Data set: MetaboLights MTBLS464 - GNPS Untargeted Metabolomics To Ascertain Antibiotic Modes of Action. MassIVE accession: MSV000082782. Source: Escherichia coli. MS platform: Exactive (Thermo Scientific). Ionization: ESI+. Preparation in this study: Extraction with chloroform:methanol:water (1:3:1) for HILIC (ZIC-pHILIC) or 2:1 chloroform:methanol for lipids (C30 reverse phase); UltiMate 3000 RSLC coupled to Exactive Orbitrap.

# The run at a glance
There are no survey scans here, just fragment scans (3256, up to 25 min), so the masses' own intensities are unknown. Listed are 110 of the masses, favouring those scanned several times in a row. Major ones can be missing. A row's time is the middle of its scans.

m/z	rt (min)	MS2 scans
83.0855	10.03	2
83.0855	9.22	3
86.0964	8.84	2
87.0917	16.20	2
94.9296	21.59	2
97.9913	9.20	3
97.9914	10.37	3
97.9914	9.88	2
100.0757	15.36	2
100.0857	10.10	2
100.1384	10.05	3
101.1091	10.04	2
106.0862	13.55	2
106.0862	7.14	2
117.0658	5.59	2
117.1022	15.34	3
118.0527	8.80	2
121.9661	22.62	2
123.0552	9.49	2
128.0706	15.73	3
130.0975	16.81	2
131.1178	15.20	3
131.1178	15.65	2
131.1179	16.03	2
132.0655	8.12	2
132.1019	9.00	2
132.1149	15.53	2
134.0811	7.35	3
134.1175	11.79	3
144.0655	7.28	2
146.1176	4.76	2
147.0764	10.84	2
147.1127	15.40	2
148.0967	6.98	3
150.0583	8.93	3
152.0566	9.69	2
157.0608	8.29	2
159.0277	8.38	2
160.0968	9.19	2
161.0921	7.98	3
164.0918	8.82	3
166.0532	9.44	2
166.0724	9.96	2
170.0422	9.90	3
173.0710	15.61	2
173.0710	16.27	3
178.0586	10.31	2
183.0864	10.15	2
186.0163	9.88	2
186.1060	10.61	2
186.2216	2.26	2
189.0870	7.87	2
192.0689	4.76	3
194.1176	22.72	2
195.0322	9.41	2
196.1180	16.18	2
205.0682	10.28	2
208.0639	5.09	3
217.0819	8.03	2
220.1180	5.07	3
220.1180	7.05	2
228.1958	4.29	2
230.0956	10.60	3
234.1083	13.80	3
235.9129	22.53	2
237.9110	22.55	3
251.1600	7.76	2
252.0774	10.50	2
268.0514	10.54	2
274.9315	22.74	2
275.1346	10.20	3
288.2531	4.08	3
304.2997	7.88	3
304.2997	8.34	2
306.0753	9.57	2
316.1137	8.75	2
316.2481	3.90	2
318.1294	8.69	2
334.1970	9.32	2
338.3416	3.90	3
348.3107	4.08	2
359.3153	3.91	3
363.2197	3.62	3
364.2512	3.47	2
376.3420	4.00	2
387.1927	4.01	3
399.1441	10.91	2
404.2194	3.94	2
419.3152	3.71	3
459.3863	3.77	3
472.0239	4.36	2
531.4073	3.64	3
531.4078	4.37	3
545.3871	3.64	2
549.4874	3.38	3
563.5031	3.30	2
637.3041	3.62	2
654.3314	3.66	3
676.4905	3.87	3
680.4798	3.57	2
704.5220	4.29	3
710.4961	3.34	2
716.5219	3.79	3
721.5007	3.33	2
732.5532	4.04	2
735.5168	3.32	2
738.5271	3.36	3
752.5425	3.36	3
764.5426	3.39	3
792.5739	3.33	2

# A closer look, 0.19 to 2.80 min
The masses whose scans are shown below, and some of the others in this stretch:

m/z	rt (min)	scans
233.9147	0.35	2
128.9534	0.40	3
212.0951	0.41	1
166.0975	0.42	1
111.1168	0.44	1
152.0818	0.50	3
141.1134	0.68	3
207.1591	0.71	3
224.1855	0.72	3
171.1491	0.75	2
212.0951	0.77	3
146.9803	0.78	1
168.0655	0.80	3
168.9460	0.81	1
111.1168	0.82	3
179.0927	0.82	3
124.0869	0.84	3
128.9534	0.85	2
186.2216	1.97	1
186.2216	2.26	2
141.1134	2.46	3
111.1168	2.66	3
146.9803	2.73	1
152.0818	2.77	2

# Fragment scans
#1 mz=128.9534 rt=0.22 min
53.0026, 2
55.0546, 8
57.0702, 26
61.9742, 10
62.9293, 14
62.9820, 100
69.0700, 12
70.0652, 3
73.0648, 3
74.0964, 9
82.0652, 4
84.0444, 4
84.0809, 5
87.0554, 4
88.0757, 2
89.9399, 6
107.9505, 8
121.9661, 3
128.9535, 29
Unknown.

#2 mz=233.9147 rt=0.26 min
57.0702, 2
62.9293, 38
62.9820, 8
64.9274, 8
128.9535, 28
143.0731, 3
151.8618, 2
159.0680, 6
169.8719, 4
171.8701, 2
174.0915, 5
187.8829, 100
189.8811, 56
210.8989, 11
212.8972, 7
Likely inorganic or metal-containing ion. Confidence 0.80.

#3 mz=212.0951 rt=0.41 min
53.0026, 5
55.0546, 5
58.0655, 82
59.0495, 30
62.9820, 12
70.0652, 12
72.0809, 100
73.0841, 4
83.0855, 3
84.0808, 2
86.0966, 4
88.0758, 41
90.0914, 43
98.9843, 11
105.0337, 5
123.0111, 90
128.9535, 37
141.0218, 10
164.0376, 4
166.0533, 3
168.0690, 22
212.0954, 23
Ion formula C7H18NO4S+; adduct and structure open. Confidence 1.00.
Annotated peaks: m/z 53.0026 C3HO+; m/z 55.0546 C4H7+; m/z 58.0655 C3H8N+; m/z 59.0495 C3H7O+; m/z 70.0652 C4H8N+; m/z 72.0809 C4H10N+; m/z 86.0966 C5H12N+; m/z 88.0758 C4H10NO+; m/z 90.0914 C4H12NO+; m/z 105.0337 C7H5O+; m/z 123.0111 C3H7O3S+ loss of C4H11NO; m/z 141.0218 C3H9O4S+ loss of C4H9N; m/z 168.0690 C5H14NO3S+ loss of C2H4O; m/z 212.0954 C7H18NO4S+ precursor

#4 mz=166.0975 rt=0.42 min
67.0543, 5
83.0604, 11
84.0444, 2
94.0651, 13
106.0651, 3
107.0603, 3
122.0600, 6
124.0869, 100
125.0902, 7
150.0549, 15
C8H12N3O+; most likely C8H11N3O as [M+H]+. No structure assigned. Confidence 1.00.
Annotated peaks: m/z 67.0543 C5H7+ loss of C3H5N3O; m/z 83.0604 C4H7N2+ loss of C4H5NO; m/z 94.0651 C6H8N+ loss of C2H4N2O; m/z 122.0600 C7H8NO+ loss of CH4N2; m/z 124.0869 C6H10N3+ loss of C2H2O

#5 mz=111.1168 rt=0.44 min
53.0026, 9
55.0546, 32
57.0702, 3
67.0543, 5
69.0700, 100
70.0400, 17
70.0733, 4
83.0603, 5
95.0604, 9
Best ion formula, uncertain: C8H15+. This spectrum alone may not be enough to confirm it. Confidence 0.79.
Annotated peaks: m/z 55.0546 C4H7+ loss of C4H8; m/z 67.0543 C5H7+ loss of C3H8; m/z 69.0700 C5H9+ loss of C3H6

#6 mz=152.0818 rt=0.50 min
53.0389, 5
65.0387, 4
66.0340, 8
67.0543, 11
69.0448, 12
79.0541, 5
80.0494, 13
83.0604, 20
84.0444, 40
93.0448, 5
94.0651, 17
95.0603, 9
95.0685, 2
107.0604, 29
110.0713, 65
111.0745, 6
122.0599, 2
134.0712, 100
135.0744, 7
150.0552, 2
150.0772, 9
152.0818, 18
C7H10N3O+; most likely C7H9N3O as [M+H]+. No structure assigned. Confidence 0.79.
Annotated peaks: m/z 53.0389 C4H5+ loss of C3H5N3O; m/z 65.0387 C5H5+ loss of C2H5N3O; m/z 66.0340 C4H4N+ loss of C3H6N2O; m/z 67.0543 C5H7+ loss of C2H3N3O; m/z 69.0448 C3H5N2+ loss of C4H5NO; m/z 79.0541 C6H7+ loss of CH3N3O; m/z 80.0494 C5H6N+ loss of C2H4N2O; m/z 83.0604 C4H7N2+ loss of C3H3NO; m/z 84.0444 C4H6NO+ loss of C3H4N2; m/z 93.0448 C5H5N2+ loss of C2H5NO; m/z 94.0651 C6H8N+ loss of CH2N2O; m/z 95.0603 C5H7N2+ loss of C2H3NO; m/z 107.0604 C6H7N2+ loss of CH3NO; m/z 110.0713 C5H8N3+ loss of C2H2O; m/z 134.0712 C7H8N3+ loss of H2O

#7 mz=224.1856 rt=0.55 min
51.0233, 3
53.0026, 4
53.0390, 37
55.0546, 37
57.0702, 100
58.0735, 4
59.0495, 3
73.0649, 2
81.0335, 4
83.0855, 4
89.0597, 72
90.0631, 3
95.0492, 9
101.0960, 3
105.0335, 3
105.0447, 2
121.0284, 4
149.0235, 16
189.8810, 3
C10H22O4, seen as [M+NH4]+; assigned to Triethylene glycol monobutyl ether, CCCCOCCOCCOCCO. Confidence 0.98. Likely class: Organooxygen compounds.
Ranked candidates for C10H22O4 [M+NH4]+: Triethylene glycol monobutyl ether, CCCCOCCOCCOCCO 98%; not listed 2%
Annotated peaks: m/z 53.0390 C4H5+; m/z 55.0546 C4H7+; m/z 57.0702 C4H9+; m/z 83.0855 C6H11+; m/z 89.0597 C4H9O2+; m/z 95.0492 C6H7O+

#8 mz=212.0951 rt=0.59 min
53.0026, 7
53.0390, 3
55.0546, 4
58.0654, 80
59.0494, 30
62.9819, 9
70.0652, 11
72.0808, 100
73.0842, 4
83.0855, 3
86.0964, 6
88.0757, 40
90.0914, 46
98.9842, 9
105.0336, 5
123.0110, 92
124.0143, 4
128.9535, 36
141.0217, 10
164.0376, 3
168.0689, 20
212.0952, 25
Ion formula C7H18NO4S+; adduct and structure open. Confidence 1.00.
Annotated peaks: m/z 53.0026 C3HO+; m/z 58.0654 C3H8N+; m/z 59.0494 C3H7O+; m/z 70.0652 C4H8N+; m/z 72.0808 C4H10N+; m/z 86.0964 C5H12N+; m/z 88.0757 C4H10NO+; m/z 90.0914 C4H12NO+; m/z 105.0336 C7H5O+; m/z 123.0110 C3H7O3S+ loss of C4H11NO; m/z 141.0217 C3H9O4S+ loss of C4H9N; m/z 168.0689 C5H14NO3S+ loss of C2H4O; m/z 212.0952 C7H18NO4S+ precursor

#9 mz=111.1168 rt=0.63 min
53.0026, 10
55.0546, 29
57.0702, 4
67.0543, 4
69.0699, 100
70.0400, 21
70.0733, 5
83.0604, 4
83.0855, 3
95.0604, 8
Ion formula C8H15+; adduct and structure open. Confidence 1.00.
Annotated peaks: m/z 55.0546 C4H7+ loss of C4H8; m/z 57.0702 C4H9+ loss of C4H6; m/z 67.0543 C5H7+ loss of C3H8; m/z 69.0699 C5H9+ loss of C3H6

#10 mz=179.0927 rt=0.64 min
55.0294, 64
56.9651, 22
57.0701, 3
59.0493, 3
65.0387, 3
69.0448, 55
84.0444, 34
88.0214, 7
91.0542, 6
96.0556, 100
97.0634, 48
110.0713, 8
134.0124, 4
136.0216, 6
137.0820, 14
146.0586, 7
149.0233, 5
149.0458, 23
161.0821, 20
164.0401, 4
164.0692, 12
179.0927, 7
Ion formula C8H11N4O+; adduct and structure open. Confidence 0.94.
Annotated peaks: m/z 55.0294 C2H3N2+; m/z 69.0448 C3H5N2+; m/z 84.0444 C4H6NO+ loss of C4H5N3; m/z 96.0556 C4H6N3+ loss of C4H5NO; m/z 110.0713 C5H8N3+ loss of C3H3NO; m/z 137.0820 C6H9N4+ loss of C2H2O; m/z 149.0458 C6H5N4O+ loss of C2H6; m/z 161.0821 C8H9N4+ loss of H2O; m/z 164.0692 C7H8N4O+•; m/z 179.0927 C8H11N4O+ precursor

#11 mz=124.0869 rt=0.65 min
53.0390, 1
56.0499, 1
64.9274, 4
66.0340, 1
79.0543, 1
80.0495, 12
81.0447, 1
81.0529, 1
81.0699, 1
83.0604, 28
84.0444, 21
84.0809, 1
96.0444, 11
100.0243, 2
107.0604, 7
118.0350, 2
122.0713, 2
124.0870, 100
Ion formula C6H10N3+; adduct and structure open. Confidence 0.99.
Annotated peaks: m/z 66.0340 C4H4N+ loss of C2H6N2; m/z 80.0495 C5H6N+ loss of CH4N2; m/z 83.0604 C4H7N2+ loss of C2H3N; m/z 107.0604 C6H7N2+ loss of NH3; m/z 124.0870 C6H10N3+ precursor

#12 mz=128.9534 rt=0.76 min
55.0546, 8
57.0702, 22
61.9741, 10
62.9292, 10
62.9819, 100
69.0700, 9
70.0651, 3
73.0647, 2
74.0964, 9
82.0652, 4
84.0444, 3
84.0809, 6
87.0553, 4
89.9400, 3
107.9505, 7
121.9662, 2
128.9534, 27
No confident match or formula.

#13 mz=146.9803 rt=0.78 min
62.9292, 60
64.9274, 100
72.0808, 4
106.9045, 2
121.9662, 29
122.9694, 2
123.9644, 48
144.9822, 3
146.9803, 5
Likely inorganic or metal-containing ion. Confidence 0.80.

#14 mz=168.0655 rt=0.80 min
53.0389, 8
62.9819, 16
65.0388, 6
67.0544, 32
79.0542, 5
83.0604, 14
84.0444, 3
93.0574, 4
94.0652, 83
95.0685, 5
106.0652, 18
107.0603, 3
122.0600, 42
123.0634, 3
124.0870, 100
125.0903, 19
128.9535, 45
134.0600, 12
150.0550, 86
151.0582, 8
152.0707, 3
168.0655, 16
Ion formula C8H10NO3+; adduct and structure open. Confidence 1.00.
Annotated peaks: m/z 53.0389 C4H5+; m/z 65.0388 C5H5+; m/z 67.0544 C5H7+; m/z 79.0542 C6H7+ loss of C2H3NO3; m/z 94.0652 C6H8N+ loss of C2H2O3; m/z 106.0652 C7H8N+ loss of CH2O3; m/z 122.0600 C7H8NO+ loss of CH2O2; m/z 150.0550 C8H8NO2+ loss of H2O; m/z 168.0655 C8H10NO3+ precursor

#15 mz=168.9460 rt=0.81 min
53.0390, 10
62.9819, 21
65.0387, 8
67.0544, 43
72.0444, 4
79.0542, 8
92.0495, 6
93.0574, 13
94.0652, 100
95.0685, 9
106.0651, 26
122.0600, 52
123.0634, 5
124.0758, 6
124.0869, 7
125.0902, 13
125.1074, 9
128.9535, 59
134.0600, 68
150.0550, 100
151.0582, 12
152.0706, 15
Not annotated.

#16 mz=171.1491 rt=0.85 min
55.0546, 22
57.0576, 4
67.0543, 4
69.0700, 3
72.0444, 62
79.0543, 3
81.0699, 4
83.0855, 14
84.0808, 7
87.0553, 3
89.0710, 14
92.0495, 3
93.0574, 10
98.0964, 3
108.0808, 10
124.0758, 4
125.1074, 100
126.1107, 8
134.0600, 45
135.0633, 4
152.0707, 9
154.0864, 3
C9H19N2O+; most likely C9H18N2O as [M+H]+. No structure assigned. Confidence 0.77.
Annotated peaks: m/z 55.0546 C4H7+; m/z 72.0444 C3H6NO+ loss of C6H13N; m/z 81.0699 C6H9+ loss of C3H10N2O; m/z 83.0855 C6H11+ loss of C3H8N2O; m/z 84.0808 C5H10N+ loss of C4H9NO; m/z 89.0710 C3H9N2O+ loss of C6H10; m/z 93.0574 C6H7N+•; m/z 108.0808 C7H10N+; m/z 125.1074 C7H13N2+ loss of C2H6O

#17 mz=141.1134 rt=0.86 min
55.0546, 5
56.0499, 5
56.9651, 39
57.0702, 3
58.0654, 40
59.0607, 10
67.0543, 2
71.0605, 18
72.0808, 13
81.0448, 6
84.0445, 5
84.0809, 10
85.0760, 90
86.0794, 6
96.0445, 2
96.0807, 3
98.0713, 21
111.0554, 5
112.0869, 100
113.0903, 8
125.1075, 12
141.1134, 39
[M+H]+ of C6H12N4, probably Methenamine, C1N2CN3CN1CN(C2)C3. Confidence 0.85.
Ranked candidates for C6H12N4 [M+H]+: Methenamine, C1N2CN3CN1CN(C2)C3 85%; not listed 15%
Annotated peaks: m/z 55.0546 C4H7+ loss of C2H6N4; m/z 56.0499 C3H6N+ loss of C3H7N3; m/z 58.0654 C3H8N+ loss of C3H5N3; m/z 59.0607 C2H7N2+ loss of C4H6N2; m/z 71.0605 C3H7N2+ loss of C3H6N2; m/z 72.0808 C4H10N+ loss of C2H3N3; m/z 81.0448 C4H5N2+ loss of C2H8N2; m/z 84.0809 C5H10N+ loss of CH3N3; m/z 85.0760 C4H9N2+ loss of C2H4N2; m/z 98.0713 C4H8N3+ loss of C2H5N; m/z 112.0869 C5H10N3+ loss of CH3N; m/z 141.1134 C6H13N4+ precursor

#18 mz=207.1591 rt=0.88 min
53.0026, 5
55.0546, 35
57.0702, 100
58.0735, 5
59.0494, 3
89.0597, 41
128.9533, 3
[M+H]+ of C10H22O4; a weak lead is Triethylene glycol monobutyl ether, CCCCOCCOCCOCCO or something close to it. Confidence 0.54. Likely class: Organooxygen compounds.
Ranked candidates for C10H22O4 [M+H]+: Triethylene glycol monobutyl ether, CCCCOCCOCCOCCO 38%; not listed 62%
Annotated peaks: m/z 53.0026 C3HO+; m/z 55.0546 C4H7+; m/z 57.0702 C4H9+; m/z 89.0597 C4H9O2+

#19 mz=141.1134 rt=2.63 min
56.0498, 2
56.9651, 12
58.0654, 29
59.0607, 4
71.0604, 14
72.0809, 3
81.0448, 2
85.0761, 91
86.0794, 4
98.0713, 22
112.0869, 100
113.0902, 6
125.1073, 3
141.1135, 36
Tentative: Methenamine (C6H12N4, [M+H]+), C1N2CN3CN1CN(C2)C3, or a close isomer.
Annotated peaks: m/z 58.0654 C3H8N+ loss of C3H5N3; m/z 71.0604 C3H7N2+ loss of C3H6N2; m/z 85.0761 C4H9N2+ loss of C2H4N2; m/z 98.0713 C4H8N3+ loss of C2H5N; m/z 112.0869 C5H10N3+ loss of CH3N; m/z 141.1135 C6H13N4+ precursor

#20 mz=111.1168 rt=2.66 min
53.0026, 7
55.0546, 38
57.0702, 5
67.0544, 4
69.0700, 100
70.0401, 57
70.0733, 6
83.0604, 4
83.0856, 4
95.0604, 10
Ion formula C8H15+; adduct and structure open. Confidence 1.00.
Annotated peaks: m/z 55.0546 C4H7+ loss of C4H8; m/z 57.0702 C4H9+ loss of C4H6; m/z 67.0544 C5H7+ loss of C3H8; m/z 69.0700 C5H9+ loss of C3H6

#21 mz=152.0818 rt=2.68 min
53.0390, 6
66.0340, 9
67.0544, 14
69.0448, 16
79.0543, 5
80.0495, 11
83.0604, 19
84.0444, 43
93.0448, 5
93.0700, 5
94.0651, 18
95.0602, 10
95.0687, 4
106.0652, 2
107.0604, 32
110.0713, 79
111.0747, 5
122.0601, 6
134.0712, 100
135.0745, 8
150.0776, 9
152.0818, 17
C7H10N3O+; most likely C7H9N3O as [M+H]+. No structure assigned. Confidence 0.79.
Annotated peaks: m/z 53.0390 C4H5+ loss of C3H5N3O; m/z 66.0340 C4H4N+ loss of C3H6N2O; m/z 67.0544 C5H7+ loss of C2H3N3O; m/z 69.0448 C3H5N2+ loss of C4H5NO; m/z 79.0543 C6H7+ loss of CH3N3O; m/z 80.0495 C5H6N+ loss of C2H4N2O; m/z 83.0604 C4H7N2+ loss of C3H3NO; m/z 84.0444 C4H6NO+ loss of C3H4N2; m/z 93.0448 C5H5N2+ loss of C2H5NO; m/z 94.0651 C6H8N+ loss of CH2N2O; m/z 95.0602 C5H7N2+ loss of C2H3NO; m/z 107.0604 C6H7N2+ loss of CH3NO; m/z 110.0713 C5H8N3+ loss of C2H2O; m/z 134.0712 C7H8N3+ loss of H2O

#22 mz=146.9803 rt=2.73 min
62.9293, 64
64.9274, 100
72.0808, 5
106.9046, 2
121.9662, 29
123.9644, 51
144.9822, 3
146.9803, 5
Likely inorganic or metal-containing ion. Confidence 0.80.

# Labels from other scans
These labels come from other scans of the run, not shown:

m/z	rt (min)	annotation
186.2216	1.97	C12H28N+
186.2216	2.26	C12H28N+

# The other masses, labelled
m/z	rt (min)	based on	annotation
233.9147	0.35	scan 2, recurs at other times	probably an inorganic or metal-containing ion (perhaps background, or a peak's tail)
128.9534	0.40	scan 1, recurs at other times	unknown (perhaps background, or a peak's tail)
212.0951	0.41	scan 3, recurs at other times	C7H18NO4S+ (perhaps background, or a peak's tail)
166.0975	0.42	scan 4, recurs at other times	probably C8H11N3O [M+H]+ (perhaps background, or a peak's tail)
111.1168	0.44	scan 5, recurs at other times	tentatively C8H15+ (perhaps background, or a peak's tail)
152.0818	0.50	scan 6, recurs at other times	probably C7H9N3O [M+H]+ (perhaps background, or a peak's tail)
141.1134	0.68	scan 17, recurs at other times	likely Methenamine, C6H12N4 [M+H]+, usually a lab contaminant (perhaps background, or a peak's tail)
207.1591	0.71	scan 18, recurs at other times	tentatively Triethylene glycol monobutyl ether or an isomer, C10H22O4 [M+H]+, usually a lab contaminant (perhaps background, or a peak's tail)
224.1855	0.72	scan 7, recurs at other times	Triethylene glycol monobutyl ether, C10H22O4 [M+NH4]+, usually a lab contaminant (perhaps background, or a peak's tail)
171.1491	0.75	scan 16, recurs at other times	probably C9H18N2O [M+H]+ (perhaps background, or a peak's tail)
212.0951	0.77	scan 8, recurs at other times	C7H18NO4S+ (perhaps background, or a peak's tail)
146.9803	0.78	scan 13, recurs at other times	probably an inorganic or metal-containing ion (perhaps background, or a peak's tail)
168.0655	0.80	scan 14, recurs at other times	C8H10NO3+ (perhaps background, or a peak's tail)
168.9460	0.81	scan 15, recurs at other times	unknown (perhaps background, or a peak's tail)
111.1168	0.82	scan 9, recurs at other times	C8H15+ (perhaps background, or a peak's tail)
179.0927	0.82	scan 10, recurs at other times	C8H11N4O+ (perhaps background, or a peak's tail)
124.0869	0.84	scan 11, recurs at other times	C6H10N3+ (perhaps background, or a peak's tail)
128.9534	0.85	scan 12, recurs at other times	unknown (perhaps background, or a peak's tail)
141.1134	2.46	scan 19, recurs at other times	tentatively Methenamine or an isomer, C6H12N4 [M+H]+, usually a lab contaminant (perhaps background, or a peak's tail)
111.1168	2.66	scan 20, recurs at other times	C8H15+ (perhaps background, or a peak's tail)
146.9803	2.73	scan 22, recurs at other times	probably an inorganic or metal-containing ion (perhaps background, or a peak's tail)
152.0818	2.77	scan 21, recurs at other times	probably C7H9N3O [M+H]+ (perhaps background, or a peak's tail)